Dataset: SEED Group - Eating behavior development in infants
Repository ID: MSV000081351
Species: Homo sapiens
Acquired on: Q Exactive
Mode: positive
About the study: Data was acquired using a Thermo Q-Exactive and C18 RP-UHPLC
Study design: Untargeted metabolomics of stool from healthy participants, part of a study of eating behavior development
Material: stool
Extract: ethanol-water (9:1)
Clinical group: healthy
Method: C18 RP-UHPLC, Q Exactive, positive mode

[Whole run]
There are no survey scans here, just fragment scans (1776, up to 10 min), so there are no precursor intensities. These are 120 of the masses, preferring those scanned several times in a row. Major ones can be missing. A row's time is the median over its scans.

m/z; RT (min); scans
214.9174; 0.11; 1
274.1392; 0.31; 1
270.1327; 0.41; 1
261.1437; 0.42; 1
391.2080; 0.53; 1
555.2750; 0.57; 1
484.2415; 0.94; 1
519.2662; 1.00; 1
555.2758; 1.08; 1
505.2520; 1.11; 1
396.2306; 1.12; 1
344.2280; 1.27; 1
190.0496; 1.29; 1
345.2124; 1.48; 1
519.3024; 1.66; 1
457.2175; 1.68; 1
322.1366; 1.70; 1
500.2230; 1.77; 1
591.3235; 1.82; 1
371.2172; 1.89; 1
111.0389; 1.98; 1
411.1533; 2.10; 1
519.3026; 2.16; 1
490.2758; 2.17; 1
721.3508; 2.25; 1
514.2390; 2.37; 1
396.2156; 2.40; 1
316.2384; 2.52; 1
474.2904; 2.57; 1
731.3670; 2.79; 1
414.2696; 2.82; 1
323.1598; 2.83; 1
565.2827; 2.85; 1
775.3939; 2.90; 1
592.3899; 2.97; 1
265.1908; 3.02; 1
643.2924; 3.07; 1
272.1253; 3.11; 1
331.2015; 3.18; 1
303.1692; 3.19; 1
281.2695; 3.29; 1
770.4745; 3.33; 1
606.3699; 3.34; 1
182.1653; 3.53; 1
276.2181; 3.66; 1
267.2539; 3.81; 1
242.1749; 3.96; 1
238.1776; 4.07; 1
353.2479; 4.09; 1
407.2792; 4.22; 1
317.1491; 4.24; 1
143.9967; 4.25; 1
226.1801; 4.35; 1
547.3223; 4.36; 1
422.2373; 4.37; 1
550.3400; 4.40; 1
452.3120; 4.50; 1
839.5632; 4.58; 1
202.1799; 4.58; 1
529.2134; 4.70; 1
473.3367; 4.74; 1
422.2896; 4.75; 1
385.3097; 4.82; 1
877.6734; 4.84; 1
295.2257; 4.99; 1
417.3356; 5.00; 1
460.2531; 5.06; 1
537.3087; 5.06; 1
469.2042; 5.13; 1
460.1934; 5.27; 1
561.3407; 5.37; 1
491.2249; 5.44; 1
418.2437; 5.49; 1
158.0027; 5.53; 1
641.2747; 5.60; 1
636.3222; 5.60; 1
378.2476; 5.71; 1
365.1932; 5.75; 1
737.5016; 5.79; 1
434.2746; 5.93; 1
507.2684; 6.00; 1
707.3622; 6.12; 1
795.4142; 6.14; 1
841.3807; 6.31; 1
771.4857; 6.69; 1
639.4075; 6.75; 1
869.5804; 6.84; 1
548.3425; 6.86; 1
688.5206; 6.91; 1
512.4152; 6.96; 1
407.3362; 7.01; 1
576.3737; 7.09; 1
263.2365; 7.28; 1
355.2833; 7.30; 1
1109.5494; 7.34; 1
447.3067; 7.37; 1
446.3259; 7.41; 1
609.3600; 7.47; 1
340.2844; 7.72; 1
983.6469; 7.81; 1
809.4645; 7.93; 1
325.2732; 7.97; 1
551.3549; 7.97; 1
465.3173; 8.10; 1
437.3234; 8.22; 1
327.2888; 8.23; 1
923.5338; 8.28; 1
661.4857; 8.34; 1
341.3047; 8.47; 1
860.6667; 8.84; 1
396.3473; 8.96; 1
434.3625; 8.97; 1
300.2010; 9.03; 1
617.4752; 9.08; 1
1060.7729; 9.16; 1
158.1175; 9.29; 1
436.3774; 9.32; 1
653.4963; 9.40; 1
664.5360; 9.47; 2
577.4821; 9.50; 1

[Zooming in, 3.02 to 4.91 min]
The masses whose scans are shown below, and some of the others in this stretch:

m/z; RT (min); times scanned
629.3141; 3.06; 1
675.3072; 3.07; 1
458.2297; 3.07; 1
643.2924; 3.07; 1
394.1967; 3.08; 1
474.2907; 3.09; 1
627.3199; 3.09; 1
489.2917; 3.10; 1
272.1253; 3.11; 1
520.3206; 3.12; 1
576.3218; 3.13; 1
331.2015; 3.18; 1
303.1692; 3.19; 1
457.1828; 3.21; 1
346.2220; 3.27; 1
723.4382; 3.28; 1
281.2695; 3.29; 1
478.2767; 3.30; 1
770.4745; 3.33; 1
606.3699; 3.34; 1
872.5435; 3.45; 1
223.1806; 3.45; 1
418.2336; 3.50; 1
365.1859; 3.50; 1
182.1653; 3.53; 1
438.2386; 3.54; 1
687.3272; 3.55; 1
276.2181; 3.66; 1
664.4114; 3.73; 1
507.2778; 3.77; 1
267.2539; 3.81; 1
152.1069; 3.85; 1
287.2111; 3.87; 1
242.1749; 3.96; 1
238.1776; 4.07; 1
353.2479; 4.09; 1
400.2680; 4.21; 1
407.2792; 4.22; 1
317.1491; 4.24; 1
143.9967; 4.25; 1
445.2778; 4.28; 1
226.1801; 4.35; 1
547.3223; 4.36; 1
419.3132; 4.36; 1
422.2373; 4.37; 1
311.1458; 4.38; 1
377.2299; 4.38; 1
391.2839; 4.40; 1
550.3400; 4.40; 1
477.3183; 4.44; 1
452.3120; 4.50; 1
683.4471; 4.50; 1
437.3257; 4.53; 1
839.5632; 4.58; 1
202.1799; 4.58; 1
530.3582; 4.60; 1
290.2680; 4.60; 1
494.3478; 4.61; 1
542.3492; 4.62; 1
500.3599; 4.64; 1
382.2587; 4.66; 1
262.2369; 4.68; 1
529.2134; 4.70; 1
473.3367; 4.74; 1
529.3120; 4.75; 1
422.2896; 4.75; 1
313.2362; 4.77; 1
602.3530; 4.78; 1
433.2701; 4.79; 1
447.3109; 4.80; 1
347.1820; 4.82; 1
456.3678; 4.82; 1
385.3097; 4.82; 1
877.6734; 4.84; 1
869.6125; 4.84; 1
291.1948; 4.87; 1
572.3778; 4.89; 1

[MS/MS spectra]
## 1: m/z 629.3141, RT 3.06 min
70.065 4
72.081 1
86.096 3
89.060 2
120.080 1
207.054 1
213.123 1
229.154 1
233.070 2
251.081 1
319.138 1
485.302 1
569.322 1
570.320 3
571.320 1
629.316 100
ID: Small ions: 120.080 C8H10N+, 89.060 C4H9O2+, 86.096 C5H12N+, 72.081 C4H10N+, 70.065 C4H8N+. Possible markers: 89.060 (polyethylene glycol unit), 86.096 (leucine or isoleucine immonium), 70.065 (proline immonium).

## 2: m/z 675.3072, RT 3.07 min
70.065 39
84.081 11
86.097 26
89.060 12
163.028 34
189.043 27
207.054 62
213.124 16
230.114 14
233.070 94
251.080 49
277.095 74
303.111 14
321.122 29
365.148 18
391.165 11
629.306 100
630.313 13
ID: Small ions: 89.060 C4H9O2+, 86.097 C5H12N+, 84.081 C5H10N+, 70.065 C4H8N+. Possible markers: 86.097 (leucine or isoleucine immonium), 70.065 (proline immonium).

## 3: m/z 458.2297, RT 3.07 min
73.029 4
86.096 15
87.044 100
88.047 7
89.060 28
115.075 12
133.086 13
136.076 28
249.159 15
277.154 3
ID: Ion C24H32N3O6+, likely [M+H]+ of C24H31N3O6; structure open. (p = 0.97). Likely class: Polypeptides.
Candidates for C24H31N3O6 [M+H]+, with the chance of each:
- Tyr-Leu-Tyr, CC(C)CC(NC(=O)C(N)Cc1ccc(O)cc1)C(=O)NC(Cc1ccc(O)cc1)C(=O)O 0.24
- something else 0.76
Peak assignments:
- 86.096 = C5H12N+
- 87.044 = C4H7O2+
- 115.075 = C6H11O2+
- 136.076 = C8H10NO+
- 249.159 = C14H21N2O2+

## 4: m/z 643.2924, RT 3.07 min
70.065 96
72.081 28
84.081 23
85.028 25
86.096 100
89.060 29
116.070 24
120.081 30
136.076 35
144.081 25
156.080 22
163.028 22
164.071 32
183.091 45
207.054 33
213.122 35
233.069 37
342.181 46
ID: Small ions: 156.080 C11H10N+, 144.081 C10H10N+, 136.076 C8H10NO+, 120.081 C8H10N+, 116.070 C5H10NO2+, 89.060 C4H9O2+, 86.096 C5H12N+, 85.028 C4H5O2+, 84.081 C5H10N+, 72.081 C4H10N+, 70.065 C4H8N+. Possible markers: 136.076 (tyrosine immonium), 120.081 (phenylalanine immonium), 89.060 (polyethylene glycol unit).

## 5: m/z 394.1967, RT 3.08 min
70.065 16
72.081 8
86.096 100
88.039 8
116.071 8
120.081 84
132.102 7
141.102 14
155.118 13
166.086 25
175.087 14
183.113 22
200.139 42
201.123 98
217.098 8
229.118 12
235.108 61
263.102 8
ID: Ion C19H28N3O6+, likely [M+H]+ of C19H27N3O6; structure open. (p = 0.99). Likely class: Polypeptides.
Candidates for C19H27N3O6 [M+H]+, with the chance of each:
- Asp-Phe-Ile, CCC(C)C(NC(=O)C(Cc1ccccc1)NC(=O)C(N)CC(=O)O)C(=O)O 0.17
- Asp-Ile-Phe, CCC(C)C(NC(=O)C(N)CC(=O)O)C(=O)NC(Cc1ccccc1)C(=O)O 0.04
- something else 0.79
Peak assignments:
- 70.065 = C4H8N+
- 72.081 = C4H10N+
- 86.096 = C5H12N+
- 88.039 = C3H6NO2+
- 116.071 = C5H10NO2+
- 120.081 = C8H10N+
- 132.102 = C6H14NO2+
- 141.102 = C7H13N2O+
- 155.118 = C8H15N2O+
- 166.086 = C9H12NO2+
- 175.087 = C10H11N2O+
- 183.113 = C9H15N2O2+
- 200.139 = C9H18N3O2+
- 201.123 = C9H17N2O3+
- 217.098 = C12H13N2O2+
- 229.118 = C10H17N2O4+
- 235.108 = C12H15N2O3+
- 263.102 = C13H15N2O4+

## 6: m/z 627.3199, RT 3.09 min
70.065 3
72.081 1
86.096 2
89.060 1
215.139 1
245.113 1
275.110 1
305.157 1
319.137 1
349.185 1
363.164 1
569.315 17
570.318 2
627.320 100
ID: Small ions: 89.060 C4H9O2+, 86.096 C5H12N+, 72.081 C4H10N+, 70.065 C4H8N+. Possible markers: 70.065 (proline immonium).

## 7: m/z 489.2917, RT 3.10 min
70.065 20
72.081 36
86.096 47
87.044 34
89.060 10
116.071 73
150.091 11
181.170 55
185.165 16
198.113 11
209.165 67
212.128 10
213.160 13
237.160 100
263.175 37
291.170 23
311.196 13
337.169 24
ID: Ranked ion formulas (unconfirmed): C22H41N4O8+ 0.14. Small ions: 150.091 C9H12NO+, 116.071 C5H10NO2+, 89.060 C4H9O2+, 87.044 C4H7O2+, 86.096 C5H12N+, 72.081 C4H10N+, 70.065 C4H8N+. Possible markers: 86.096 (leucine or isoleucine immonium), 70.065 (proline immonium).

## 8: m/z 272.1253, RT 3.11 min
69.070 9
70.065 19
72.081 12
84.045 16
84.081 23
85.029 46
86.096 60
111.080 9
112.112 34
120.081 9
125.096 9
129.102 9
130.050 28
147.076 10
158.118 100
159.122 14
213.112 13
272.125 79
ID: Tentative composition C14H19NNaO3+. Another ion of the same compound would help confirm this. (p = 0.89).
Peak assignments:
- 69.070 = C5H9+
- 70.065 = C4H8N+
- 72.081 = C4H10N+
- 84.045 = C4H6NO+
- 84.081 = C5H10N+
- 85.029 = C4H5O2+
- 86.096 = C5H12N+
- 111.080 = C7H11O+
- 112.112 = C7H14N+
- 120.081 = C8H10N+
- 125.096 = C8H13O+
- 130.050 = C5H8NO3+
- 158.118 = C8H16NO2+
- 213.112 = C12H16NNaO+•
- 272.125 = precursor

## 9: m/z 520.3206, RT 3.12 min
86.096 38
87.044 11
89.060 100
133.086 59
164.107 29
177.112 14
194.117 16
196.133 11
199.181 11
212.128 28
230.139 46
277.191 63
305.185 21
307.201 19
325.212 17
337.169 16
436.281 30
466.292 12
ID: Losses from the precursor: 3 H2O to 466.292. Small ions: 164.107 C10H14NO+, 133.086 C6H13O3+, 89.060 C4H9O2+, 87.044 C4H7O2+, 86.096 C5H12N+. Possible markers: 133.086 (polyethylene glycol unit), 89.060 (polyethylene glycol unit), 86.096 (leucine or isoleucine immonium).

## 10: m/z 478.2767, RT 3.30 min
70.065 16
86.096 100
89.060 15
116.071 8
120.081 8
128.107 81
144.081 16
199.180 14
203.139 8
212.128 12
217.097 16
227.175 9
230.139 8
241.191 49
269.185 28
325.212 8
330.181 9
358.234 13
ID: Ion C21H40N3O9+, likely [M+H]+ of C21H39N3O9; structure open. (p = 0.87).
Peak assignments:
- 70.065 = C4H8N+
- 86.096 = C5H12N+
- 89.060 = C4H9O2+
- 116.071 = C5H10NO2+
- 120.081 = C8H10N+
- 128.107 = C7H14NO+
- 144.081 = C10H10N+
- 199.180 = C11H23N2O+
- 203.139 = C9H19N2O3+
- 212.128 = C11H18NO3+
- 217.097 = C12H13N2O2+
- 227.175 = C12H23N2O2+
- 230.139 = C11H20NO4+
- 241.191 = C13H25N2O2+
- 269.185 = C14H25N2O3+
- 325.212 = C17H29N2O4+
- 330.181 = C18H24N3O3+
- 358.234 = C17H32N3O5+

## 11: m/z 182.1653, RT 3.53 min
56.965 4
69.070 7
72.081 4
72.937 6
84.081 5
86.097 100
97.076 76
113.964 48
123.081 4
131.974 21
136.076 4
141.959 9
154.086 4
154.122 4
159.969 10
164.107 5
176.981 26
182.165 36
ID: Small ions: 97.076 C5H9N2+, 86.097 C5H12N+, 69.070 C5H9+. Possible markers: 86.097 (leucine or isoleucine immonium).

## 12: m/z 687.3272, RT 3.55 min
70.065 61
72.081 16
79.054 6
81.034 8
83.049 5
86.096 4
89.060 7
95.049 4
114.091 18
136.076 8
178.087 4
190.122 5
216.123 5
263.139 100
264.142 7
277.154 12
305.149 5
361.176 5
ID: Ranked ion formulas (unconfirmed): C27H51N4O16+ 0.16. Small ions: 136.076 C8H10NO+, 114.091 C6H12NO+, 89.060 C4H9O2+, 83.049 C5H7O+, 81.034 C5H5O+, 79.054 C6H7+, 72.081 C4H10N+, 70.065 C4H8N+. Possible markers: 70.065 (proline immonium).

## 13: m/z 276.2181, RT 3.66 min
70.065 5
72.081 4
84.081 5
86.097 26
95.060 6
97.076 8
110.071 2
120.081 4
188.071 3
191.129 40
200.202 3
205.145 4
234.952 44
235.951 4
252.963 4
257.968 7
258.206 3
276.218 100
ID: Small ions: 110.071 C5H8N3+, 97.076 C5H9N2+, 95.060 C5H7N2+, 86.097 C5H12N+, 84.081 C5H10N+, 72.081 C4H10N+, 70.065 C4H8N+. Possible markers: 86.097 (leucine or isoleucine immonium).

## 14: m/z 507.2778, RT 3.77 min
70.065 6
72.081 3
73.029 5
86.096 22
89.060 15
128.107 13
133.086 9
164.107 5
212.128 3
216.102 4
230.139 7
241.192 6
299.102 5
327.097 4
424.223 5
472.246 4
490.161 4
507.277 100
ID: Small ions: 164.107 C10H14NO+, 133.086 C6H13O3+, 128.107 C7H14NO+, 89.060 C4H9O2+, 86.096 C5H12N+, 73.029 C3H5O2+, 72.081 C4H10N+, 70.065 C4H8N+. Possible markers: 133.086 (polyethylene glycol unit), 89.060 (polyethylene glycol unit), 86.096 (leucine or isoleucine immonium).

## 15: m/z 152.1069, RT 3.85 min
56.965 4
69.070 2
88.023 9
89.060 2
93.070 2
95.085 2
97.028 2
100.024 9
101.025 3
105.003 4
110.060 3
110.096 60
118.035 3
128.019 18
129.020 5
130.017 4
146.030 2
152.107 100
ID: Ion C9H14NO+, likely [M+H]+ of C9H13NO; structure open. (p = 0.71).
Peak assignments:
- 69.070 = C5H9+ loss of C4H5NO
- 110.060 = C6H8NO+ loss of C3H6
- 110.096 = C7H12N+ loss of C2H2O
- 152.107 = precursor

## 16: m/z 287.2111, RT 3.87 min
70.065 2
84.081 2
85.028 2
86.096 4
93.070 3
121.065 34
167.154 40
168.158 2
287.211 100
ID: Tentative composition C18H27N2O+. (p = 0.73).
Peak assignments:
- 70.065 = C4H8N+
- 84.081 = C5H10N+
- 86.096 = C5H12N+
- 93.070 = C7H9+
- 121.065 = C8H9O+
- 167.154 = C10H19N2+
- 287.211 = precursor

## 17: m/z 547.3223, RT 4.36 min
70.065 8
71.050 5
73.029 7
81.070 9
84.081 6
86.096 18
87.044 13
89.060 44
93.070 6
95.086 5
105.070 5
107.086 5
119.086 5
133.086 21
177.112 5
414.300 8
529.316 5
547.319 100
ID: Ranked ion formulas (unconfirmed): C26H47N2O10+ 0.45. Small ions: 133.086 C6H13O3+, 119.086 C9H11+, 107.086 C8H11+, 105.070 C8H9+, 95.086 C7H11+, 93.070 C7H9+, 89.060 C4H9O2+, 87.044 C4H7O2+, 86.096 C5H12N+, 84.081 C5H10N+, 81.070 C6H9+, 73.029 C3H5O2+, 71.050 C4H7O+, 70.065 C4H8N+. Possible markers: 133.086 (polyethylene glycol unit), 89.060 (polyethylene glycol unit), 86.096 (leucine or isoleucine immonium).

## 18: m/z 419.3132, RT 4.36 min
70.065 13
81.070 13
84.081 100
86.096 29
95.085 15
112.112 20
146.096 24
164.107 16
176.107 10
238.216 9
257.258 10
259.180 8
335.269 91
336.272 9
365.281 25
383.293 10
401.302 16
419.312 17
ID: Losses from the precursor: 2 H2O to 383.293, 3 H2O to 365.281. Small ions: 164.107 C10H14NO+, 146.096 C10H12N+, 112.112 C7H14N+, 95.085 C7H11+, 86.096 C5H12N+, 84.081 C5H10N+, 81.070 C6H9+, 70.065 C4H8N+. Possible markers: 86.096 (leucine or isoleucine immonium), 84.081 (lysine or pipecolate immonium).

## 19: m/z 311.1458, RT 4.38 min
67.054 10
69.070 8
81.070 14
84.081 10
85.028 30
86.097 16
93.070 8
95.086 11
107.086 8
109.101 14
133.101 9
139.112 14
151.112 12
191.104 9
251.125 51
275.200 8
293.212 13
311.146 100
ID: Losses from the precursor: C2H4O2 to 251.125. Small ions: 151.112 C10H15O+, 139.112 C9H15O+, 133.101 C10H13+, 109.101 C8H13+, 107.086 C8H11+, 95.086 C7H11+, 93.070 C7H9+, 86.097 C5H12N+, 85.028 C4H5O2+, 84.081 C5H10N+, 81.070 C6H9+, 69.070 C5H9+, 67.054 C5H7+. Possible markers: 86.097 (leucine or isoleucine immonium), 84.081 (lysine or pipecolate immonium).

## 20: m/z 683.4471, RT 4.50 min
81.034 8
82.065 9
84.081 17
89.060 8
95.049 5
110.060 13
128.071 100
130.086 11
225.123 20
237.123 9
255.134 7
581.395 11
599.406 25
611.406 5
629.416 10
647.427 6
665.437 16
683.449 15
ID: Ranked ion formulas (unconfirmed): C36H63N2O10+ 0.54. Top candidate: [M+H]+ of C36H62N2O10. Assuming C36H63N2O10+: assigned ions: 665.437 C36H61N2O9+, 647.427 C36H59N2O8+, 629.416 C36H57N2O7+, 611.406 C36H55N2O6+, 599.406 C35H55N2O6+, 581.395 C35H53N2O5+, 255.134 C12H19N2O4+, 237.123 C12H17N2O3+, 225.123 C11H17N2O3+, 130.086 C6H12NO2+, 128.071 C6H10NO2+, 110.060 C6H8NO+, 95.049 C6H7O+, 84.081 C5H10N+, 82.065 C5H8N+, 81.034 C5H5O+. Losses from the precursor: H2O to 665.437.

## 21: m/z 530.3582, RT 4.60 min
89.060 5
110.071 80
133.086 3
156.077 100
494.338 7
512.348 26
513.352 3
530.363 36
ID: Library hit: His-CDCA; C30H47N3O5; [M+H]+; CC(CCC(=O)NC(Cc1c[nH]cn1)C(=O)O)C1CCC2C3C(O)CC4CC(O)CCC4(C)C3CCC12C. The isomer His-HDCA (CC(CCC(=O)NC(Cc1c[nH]cn1)C(=O)O)C1CCC2C3CC(O)C4CC(O)CCC4(C)C3CCC12C) fits about as well.
Peak assignments:
- 110.071 = C5H8N3+
- 156.077 = C6H10N3O2+
- 494.338 = C30H44N3O3+ loss of 2 H2O
- 512.348 = C30H46N3O4+ loss of H2O
- 530.363 = precursor

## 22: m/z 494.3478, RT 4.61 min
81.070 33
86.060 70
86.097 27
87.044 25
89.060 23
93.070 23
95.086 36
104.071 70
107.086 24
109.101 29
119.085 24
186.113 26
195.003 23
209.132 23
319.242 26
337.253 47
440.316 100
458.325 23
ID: Ion C28H48NO6+, likely [M+H]+ of C28H47NO6; structure open. (p = 0.95). Likely class: Steroids and steroid derivatives.
Peak assignments:
- 81.070 = C6H9+
- 86.060 = C4H8NO+
- 86.097 = C5H12N+
- 87.044 = C4H7O2+
- 93.070 = C7H9+
- 95.086 = C7H11+
- 104.071 = C4H10NO2+
- 107.086 = C8H11+
- 109.101 = C8H13+
- 119.085 = C9H11+
- 186.113 = C9H16NO3+
- 209.132 = C16H17+
- 440.316 = C28H42NO3+ loss of 3 H2O
- 458.325 = C28H44NO4+ loss of 2 H2O

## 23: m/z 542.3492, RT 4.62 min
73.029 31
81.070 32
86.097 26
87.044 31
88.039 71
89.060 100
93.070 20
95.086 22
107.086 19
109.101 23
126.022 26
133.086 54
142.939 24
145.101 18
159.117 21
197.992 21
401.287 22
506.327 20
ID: Ion C29H52NO6S+, likely [M+H]+ of C29H51NO6S; structure open. (p = 0.89).
Peak assignments:
- 73.029 = C3H5O2+
- 81.070 = C6H9+
- 86.097 = C5H12N+
- 87.044 = C4H7O2+
- 88.039 = C3H6NO2+
- 93.070 = C7H9+
- 95.086 = C7H11+
- 107.086 = C8H11+
- 109.101 = C8H13+
- 126.022 = C2H8NO3S+
- 145.101 = C11H13+
- 159.117 = C12H15+
- 401.287 = C26H41OS+

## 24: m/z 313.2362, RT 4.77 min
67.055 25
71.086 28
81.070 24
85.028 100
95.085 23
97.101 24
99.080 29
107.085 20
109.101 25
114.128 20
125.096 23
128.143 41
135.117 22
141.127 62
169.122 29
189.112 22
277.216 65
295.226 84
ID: Composition C18H33O4+; not identified further. (p = 1.00).
Peak assignments:
- 67.055 = C5H7+
- 71.086 = C5H11+
- 81.070 = C6H9+
- 85.028 = C4H5O2+
- 95.085 = C7H11+
- 97.101 = C7H13+
- 99.080 = C6H11O+
- 107.085 = C8H11+
- 109.101 = C8H13+
- 125.096 = C8H13O+
- 135.117 = C10H15+
- 141.127 = C9H17O+
- 169.122 = C10H17O2+
- 189.112 = C9H17O4+
- 277.216 = C18H29O2+ loss of 2 H2O
- 295.226 = C18H31O3+ loss of H2O

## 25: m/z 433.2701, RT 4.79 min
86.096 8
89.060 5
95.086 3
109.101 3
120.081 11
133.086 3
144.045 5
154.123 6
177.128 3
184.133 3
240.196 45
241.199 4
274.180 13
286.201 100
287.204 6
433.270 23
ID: Composition C24H37N2O5+; not identified further. (p = 0.91). Likely class: Carboxylic acids and derivatives.
Peak assignments:
- 86.096 = C5H12N+
- 120.081 = C8H10N+
- 144.045 = C9H6NO+
- 154.123 = C9H16NO+
- 240.196 = C14H26NO2+
- 274.180 = C17H24NO2+
- 286.201 = C15H28NO4+
- 433.270 = precursor

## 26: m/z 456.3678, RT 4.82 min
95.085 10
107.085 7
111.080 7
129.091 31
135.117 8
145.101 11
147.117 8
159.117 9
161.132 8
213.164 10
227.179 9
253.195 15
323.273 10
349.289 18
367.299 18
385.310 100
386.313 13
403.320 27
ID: Tentatively CC(O)C(O)CCC(C)C1CCC2C3C(O)CC4CC(O)CCC4(C)C3CC(O)C12C or a related isomer (C26H46O5, [M+NH4]+). (p = 0.52).
Candidates for C26H46O5 [M+NH4]+, with the chance of each:
- CC(O)C(O)CCC(C)C1CCC2C3C(O)CC4CC(O)CCC4(C)C3CC(O)C12C 0.22
- CC(CCC(O)CCO)C1CCC2C3C(O)CC4CC(O)CCC4(C)C3CC(O)C12C 0.13
- something else 0.65
Peak assignments:
- 95.085 = C7H11+
- 107.085 = C8H11+
- 111.080 = C7H11O+
- 129.091 = C7H13O2+
- 135.117 = C10H15+
- 145.101 = C11H13+
- 147.117 = C11H15+
- 159.117 = C12H15+
- 161.132 = C12H17+
- 213.164 = C16H21+
- 227.179 = C17H23+
- 323.273 = C24H35+
- 367.299 = C26H39O+
- 385.310 = C26H41O2+
- 403.320 = C26H43O3+ loss of 2 H2O + NH3

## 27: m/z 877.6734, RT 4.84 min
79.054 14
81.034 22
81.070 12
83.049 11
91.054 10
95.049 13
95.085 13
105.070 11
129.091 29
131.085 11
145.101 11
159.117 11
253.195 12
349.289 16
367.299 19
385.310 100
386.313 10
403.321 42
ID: Elutes with scan 26, and the two masses fit one molecule, C26H46O5, as [M+NH4]+ there and [2M+H]+ here. That would make the ion C52H93O10+.
Peak assignments:
- 79.054 = C6H7+
- 81.034 = C5H5O+
- 81.070 = C6H9+
- 83.049 = C5H7O+
- 91.054 = C7H7+
- 95.049 = C6H7O+
- 95.085 = C7H11+
- 105.070 = C8H9+
- 129.091 = C7H13O2+
- 131.085 = C10H11+
- 145.101 = C11H13+
- 159.117 = C12H15+
- 253.195 = C19H25+
- 349.289 = C26H37+
- 367.299 = C26H39O+
- 385.310 = C26H41O2+
- 403.321 = C26H43O3+

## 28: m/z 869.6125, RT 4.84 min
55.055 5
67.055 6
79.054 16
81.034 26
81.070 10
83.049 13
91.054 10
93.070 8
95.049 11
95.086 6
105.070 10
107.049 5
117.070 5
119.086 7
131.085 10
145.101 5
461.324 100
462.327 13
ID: Small ions: 131.085 C10H11+, 119.086 C9H11+, 107.049 C7H7O+, 105.070 C8H9+, 95.086 C7H11+, 95.049 C6H7O+, 93.070 C7H9+, 91.054 C7H7+, 83.049 C5H7O+, 81.070 C6H9+, 81.034 C5H5O+, 79.054 C6H7+, 67.055 C5H7+, 55.055 C4H7+.

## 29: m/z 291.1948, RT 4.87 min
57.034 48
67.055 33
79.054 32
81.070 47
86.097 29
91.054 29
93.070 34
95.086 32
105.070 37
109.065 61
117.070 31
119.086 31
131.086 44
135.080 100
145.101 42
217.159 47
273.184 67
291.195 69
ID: The ion is best explained as C18H27O3+.
Peak assignments:
- 57.034 = C3H5O+
- 67.055 = C5H7+
- 79.054 = C6H7+
- 81.070 = C6H9+
- 91.054 = C7H7+
- 93.070 = C7H9+
- 95.086 = C7H11+
- 105.070 = C8H9+
- 109.065 = C7H9O+
- 117.070 = C9H9+
- 119.086 = C9H11+
- 131.086 = C10H11+
- 135.080 = C9H11O+
- 145.101 = C11H13+
- 217.159 = C15H21O+ loss of C3H6O2
- 273.184 = C18H25O2+ loss of H2O
- 291.195 = precursor

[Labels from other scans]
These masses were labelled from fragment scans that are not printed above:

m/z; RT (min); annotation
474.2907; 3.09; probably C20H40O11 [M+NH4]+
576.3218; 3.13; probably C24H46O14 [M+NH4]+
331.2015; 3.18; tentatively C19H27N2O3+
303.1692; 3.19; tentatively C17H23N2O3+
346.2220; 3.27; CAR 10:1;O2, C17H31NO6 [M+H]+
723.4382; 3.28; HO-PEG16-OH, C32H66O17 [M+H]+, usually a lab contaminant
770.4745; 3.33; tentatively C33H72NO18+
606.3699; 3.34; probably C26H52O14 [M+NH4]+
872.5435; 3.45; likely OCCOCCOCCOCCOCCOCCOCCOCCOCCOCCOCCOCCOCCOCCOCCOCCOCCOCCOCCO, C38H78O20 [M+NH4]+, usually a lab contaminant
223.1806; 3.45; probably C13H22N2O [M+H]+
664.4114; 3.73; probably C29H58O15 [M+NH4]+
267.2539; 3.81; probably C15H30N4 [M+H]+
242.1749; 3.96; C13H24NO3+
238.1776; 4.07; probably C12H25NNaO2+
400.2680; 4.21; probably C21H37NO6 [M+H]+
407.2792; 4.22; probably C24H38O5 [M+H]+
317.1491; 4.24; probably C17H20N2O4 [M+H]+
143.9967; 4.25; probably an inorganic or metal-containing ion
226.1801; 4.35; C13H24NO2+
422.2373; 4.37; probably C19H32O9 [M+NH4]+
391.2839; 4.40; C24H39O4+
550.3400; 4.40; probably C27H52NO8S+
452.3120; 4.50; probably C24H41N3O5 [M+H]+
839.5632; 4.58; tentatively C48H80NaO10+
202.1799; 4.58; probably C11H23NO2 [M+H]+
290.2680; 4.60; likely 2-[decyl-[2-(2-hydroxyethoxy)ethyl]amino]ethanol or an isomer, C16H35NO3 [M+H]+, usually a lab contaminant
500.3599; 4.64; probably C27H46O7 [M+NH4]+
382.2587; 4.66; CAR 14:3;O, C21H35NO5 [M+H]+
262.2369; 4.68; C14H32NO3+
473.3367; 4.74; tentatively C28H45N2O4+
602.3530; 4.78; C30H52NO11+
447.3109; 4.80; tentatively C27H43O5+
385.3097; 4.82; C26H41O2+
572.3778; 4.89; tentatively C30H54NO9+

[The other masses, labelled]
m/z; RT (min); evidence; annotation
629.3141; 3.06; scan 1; not assigned
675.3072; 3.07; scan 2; not assigned
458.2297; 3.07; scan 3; probably C24H31N3O6 [M+H]+
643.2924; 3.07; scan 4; not assigned
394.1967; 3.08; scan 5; probably C19H27N3O6 [M+H]+
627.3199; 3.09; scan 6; not assigned
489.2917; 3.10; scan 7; not assigned
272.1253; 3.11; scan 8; tentatively C14H19NNaO3+
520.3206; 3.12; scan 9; not assigned
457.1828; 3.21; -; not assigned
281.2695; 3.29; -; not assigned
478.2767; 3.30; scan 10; probably C21H39N3O9 [M+H]+
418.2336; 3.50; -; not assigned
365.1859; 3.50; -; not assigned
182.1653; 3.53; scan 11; not assigned
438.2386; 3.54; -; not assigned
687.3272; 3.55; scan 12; not assigned
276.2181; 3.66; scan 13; not assigned
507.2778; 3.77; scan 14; not assigned
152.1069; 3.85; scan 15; probably C9H13NO [M+H]+
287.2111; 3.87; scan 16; tentatively C18H27N2O+
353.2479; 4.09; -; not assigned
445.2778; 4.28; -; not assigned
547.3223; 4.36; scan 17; not assigned
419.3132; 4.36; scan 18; not assigned
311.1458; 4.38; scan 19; not assigned
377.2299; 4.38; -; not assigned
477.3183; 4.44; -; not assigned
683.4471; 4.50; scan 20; not assigned
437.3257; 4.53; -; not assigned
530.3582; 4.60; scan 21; putatively His-CDCA or an isomer, C30H47N3O5 [M+H]+
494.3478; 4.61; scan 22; probably C28H47NO6 [M+H]+
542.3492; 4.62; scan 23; probably C29H51NO6S [M+H]+
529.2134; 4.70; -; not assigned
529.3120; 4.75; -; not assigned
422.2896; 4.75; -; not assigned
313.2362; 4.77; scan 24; C18H33O4+
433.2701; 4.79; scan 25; C24H37N2O5+
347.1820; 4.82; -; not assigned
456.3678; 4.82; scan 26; tentatively CC(O)C(O)CCC(C)C1CCC2C3C(O)CC4CC(O)CCC4(C)C3CC(O)C12C or an isomer, C26H46O5 [M+NH4]+
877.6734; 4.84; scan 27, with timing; probably [2M+H]+ of the molecule that gives 456.3678 (C26H46O5)
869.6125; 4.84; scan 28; not assigned
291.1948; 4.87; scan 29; C18H27O3+

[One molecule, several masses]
- At 4.82 min, 2 masses probably come from one molecule, tentatively CC(O)C(O)CCC(C)C1CCC2C3C(O)CC4CC(O)CCC4(C)C3CC(O)C12C or an isomer (C26H46O5): 456.3678 [M+NH4]+ and 877.6734 [2M+H]+.